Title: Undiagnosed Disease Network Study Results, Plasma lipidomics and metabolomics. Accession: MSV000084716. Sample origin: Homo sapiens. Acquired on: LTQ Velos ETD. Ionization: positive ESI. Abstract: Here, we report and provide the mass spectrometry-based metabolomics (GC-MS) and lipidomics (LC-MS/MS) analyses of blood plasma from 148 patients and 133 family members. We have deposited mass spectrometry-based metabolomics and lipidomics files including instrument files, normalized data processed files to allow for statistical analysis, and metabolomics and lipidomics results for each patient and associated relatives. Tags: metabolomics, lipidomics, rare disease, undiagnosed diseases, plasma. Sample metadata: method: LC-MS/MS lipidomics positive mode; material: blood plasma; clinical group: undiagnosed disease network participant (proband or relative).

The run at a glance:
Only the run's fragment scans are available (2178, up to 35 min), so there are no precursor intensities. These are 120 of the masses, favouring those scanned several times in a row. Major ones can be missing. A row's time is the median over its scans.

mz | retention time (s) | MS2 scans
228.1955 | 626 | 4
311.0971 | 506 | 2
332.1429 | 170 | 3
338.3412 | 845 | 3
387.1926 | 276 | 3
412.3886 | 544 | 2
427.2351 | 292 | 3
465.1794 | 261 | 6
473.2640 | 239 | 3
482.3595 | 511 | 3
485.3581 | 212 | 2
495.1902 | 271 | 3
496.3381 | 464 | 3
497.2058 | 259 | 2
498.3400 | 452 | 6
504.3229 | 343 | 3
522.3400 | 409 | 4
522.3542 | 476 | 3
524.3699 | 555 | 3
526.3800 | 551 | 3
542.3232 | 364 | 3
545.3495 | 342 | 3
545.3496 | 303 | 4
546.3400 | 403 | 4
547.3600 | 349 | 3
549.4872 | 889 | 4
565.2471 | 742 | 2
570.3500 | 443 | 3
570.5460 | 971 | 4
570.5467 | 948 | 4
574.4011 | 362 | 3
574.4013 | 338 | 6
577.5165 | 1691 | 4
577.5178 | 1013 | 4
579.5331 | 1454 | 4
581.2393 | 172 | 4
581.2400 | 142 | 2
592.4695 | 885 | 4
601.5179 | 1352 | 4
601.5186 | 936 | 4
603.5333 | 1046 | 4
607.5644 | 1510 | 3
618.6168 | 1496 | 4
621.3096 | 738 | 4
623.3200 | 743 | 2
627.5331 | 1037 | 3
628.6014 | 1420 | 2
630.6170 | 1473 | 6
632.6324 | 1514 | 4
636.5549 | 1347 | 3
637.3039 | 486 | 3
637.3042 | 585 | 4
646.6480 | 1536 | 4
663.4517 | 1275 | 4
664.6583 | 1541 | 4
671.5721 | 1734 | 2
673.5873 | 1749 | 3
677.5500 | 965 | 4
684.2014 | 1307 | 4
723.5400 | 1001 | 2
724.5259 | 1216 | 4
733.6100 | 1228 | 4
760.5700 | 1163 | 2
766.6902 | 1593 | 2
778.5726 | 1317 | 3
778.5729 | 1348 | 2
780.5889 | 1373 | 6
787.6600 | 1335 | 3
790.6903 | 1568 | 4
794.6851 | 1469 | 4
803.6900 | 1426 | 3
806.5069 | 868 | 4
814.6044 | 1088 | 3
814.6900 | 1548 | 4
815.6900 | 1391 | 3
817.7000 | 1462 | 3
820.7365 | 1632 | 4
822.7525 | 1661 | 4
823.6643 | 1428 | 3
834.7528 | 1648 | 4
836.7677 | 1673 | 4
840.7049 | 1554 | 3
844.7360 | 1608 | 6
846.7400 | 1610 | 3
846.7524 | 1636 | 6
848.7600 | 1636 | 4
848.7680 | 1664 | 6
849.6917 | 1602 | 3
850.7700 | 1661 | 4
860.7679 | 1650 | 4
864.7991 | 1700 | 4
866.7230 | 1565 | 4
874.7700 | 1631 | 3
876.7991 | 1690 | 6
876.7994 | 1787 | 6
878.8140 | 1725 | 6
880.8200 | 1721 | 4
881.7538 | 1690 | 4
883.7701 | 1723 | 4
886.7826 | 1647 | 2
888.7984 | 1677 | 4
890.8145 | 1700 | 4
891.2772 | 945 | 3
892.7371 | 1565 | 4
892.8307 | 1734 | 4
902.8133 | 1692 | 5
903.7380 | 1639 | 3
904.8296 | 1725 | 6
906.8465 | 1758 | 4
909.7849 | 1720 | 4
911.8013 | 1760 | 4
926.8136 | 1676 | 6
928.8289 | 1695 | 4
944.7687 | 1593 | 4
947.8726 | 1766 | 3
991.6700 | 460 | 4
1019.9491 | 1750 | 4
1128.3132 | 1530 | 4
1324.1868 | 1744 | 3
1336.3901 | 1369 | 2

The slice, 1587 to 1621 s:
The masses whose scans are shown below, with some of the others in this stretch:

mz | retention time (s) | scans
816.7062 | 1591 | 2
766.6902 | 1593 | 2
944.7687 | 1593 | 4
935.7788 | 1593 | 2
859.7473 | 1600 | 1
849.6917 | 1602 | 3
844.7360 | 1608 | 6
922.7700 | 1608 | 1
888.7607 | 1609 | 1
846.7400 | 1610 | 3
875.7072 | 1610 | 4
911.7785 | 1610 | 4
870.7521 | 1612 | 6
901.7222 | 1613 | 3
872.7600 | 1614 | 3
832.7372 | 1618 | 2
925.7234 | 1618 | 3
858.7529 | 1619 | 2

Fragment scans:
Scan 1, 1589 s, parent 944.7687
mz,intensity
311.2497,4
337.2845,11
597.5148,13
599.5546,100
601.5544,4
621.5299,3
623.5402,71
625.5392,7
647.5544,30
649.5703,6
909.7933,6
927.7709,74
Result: Tentative composition C61H102NO6+.

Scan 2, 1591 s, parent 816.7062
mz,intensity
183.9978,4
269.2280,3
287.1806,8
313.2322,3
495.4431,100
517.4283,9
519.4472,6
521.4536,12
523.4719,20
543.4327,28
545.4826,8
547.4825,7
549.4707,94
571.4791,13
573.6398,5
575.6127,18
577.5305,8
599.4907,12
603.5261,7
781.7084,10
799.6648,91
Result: Fragments: 575.6127 C40H79O+, 523.4719 C33H63O4+. Ion formula C51H94NO6+; adduct and structure open.

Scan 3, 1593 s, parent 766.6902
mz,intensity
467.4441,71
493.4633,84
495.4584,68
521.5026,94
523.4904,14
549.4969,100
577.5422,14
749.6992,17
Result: Ion formula C47H92NO6+; adduct and structure open. A better scan would help confirm this.

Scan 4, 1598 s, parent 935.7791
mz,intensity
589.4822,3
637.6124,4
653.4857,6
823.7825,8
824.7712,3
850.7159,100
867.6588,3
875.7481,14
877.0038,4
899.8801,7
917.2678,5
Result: Tentative composition C59H103N2O6+. This ion alone may not settle the call.

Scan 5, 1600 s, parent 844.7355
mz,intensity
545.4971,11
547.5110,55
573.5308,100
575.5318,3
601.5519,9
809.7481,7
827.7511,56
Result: Ion formula C53H98NO6+; adduct and structure open. A better scan would help confirm this.

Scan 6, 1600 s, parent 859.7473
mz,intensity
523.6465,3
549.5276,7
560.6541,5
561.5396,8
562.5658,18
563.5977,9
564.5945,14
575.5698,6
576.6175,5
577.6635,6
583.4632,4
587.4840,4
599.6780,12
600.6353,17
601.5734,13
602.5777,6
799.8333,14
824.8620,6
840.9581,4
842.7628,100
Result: Tentative composition C53H99N2O6+. This ion alone may not settle the call.

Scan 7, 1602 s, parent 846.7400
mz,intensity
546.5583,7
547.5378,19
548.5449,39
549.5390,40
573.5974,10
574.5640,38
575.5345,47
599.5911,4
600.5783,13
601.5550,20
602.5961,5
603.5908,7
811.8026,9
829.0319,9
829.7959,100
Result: Tentative composition C53H98NO6+. What was isolated is the M+2 isotope of that ion.

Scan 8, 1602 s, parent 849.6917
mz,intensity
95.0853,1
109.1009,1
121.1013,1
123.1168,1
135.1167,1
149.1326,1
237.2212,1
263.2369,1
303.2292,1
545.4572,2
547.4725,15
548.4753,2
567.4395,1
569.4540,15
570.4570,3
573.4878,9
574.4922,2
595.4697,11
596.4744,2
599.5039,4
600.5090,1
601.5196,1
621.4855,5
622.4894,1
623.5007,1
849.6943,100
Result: Tentative composition C53H94NaO6+.

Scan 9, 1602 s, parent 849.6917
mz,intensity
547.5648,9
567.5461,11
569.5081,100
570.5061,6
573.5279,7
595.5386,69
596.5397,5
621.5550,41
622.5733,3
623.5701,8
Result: Ion formula C53H94NaO6+; adduct and structure open. A better scan would help confirm this.

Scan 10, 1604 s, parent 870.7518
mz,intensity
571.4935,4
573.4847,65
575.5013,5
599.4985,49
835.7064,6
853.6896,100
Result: Assigned ions: 575.5013 C37H67O4+, 571.4935 C34H67O6+. Ion formula C55H100NO6+; adduct and structure open.

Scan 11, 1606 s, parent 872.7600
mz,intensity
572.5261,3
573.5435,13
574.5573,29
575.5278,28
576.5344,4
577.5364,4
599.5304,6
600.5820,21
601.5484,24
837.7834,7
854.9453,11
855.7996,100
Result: Tentative composition C55H100NO6+. What was isolated is the M+2 isotope of that ion.

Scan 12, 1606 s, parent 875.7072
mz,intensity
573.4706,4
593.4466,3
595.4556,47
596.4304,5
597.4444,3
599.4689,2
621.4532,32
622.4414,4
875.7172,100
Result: Ion formula C55H96NaO6+; adduct and structure open. This ion alone may not settle the call.

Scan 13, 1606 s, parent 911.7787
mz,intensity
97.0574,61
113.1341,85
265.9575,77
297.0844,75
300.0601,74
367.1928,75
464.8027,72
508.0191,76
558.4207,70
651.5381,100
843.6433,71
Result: Tentative composition C57H103N2O6+. This ion alone may not settle the call.

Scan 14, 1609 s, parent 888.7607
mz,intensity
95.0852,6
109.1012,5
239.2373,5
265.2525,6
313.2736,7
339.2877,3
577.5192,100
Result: Tentative composition C55H102NO7+.

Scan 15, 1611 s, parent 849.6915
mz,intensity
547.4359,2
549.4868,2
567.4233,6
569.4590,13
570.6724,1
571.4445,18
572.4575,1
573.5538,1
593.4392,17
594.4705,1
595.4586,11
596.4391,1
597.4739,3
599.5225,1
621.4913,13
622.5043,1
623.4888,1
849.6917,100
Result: Ion formula C53H94NaO6+; adduct and structure open. This ion alone may not settle the call.

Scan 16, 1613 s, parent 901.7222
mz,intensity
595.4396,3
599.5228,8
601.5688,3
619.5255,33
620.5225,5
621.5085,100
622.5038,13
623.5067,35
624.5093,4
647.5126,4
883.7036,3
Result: C57H98NaO6+; most likely C57H98O6 as [M+Na]+. No structure assigned. Likely class: Glycerolipids. A better scan would help confirm this.

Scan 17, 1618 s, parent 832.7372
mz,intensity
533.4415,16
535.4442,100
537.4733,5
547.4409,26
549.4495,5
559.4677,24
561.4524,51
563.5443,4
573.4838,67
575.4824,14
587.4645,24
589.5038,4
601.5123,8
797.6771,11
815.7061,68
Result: Tentative composition C52H98NO6+.

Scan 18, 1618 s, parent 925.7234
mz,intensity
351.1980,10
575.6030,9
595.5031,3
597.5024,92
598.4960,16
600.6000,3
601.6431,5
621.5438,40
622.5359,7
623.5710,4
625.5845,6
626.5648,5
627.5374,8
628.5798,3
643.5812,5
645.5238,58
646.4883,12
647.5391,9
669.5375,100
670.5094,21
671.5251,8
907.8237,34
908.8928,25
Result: Ion formula C59H98NaO6+; adduct and structure open. Likely class: Glycerolipids. A better scan would help confirm this.

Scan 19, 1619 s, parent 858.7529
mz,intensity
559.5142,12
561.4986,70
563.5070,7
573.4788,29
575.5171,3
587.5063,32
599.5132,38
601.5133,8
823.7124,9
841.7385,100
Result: Tentative composition C54H100NO6+. A better scan would help confirm this.

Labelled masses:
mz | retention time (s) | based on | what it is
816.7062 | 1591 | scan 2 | probably C51H94NO6+
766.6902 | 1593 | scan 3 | probably C47H92NO6+
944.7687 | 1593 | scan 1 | tentatively C61H102NO6+
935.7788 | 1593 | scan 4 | tentatively C59H103N2O6+
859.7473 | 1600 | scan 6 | tentatively C53H99N2O6+
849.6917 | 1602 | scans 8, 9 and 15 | tentatively C53H94NaO6+
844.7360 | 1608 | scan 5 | probably C53H98NO6+
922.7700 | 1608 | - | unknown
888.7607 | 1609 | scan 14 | tentatively C55H102NO7+
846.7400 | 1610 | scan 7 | perhaps an isotope peak of C53H98NO6+
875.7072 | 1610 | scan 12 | probably C55H96NaO6+
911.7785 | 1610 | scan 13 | tentatively C57H103N2O6+
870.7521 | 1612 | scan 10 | probably C55H100NO6+
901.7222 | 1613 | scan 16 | probably C57H98O6 [M+Na]+
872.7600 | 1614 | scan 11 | perhaps an isotope peak of C55H100NO6+
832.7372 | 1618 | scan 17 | tentatively C52H98NO6+
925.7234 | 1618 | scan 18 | probably C59H98NaO6+
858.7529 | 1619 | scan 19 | tentatively C54H100NO6+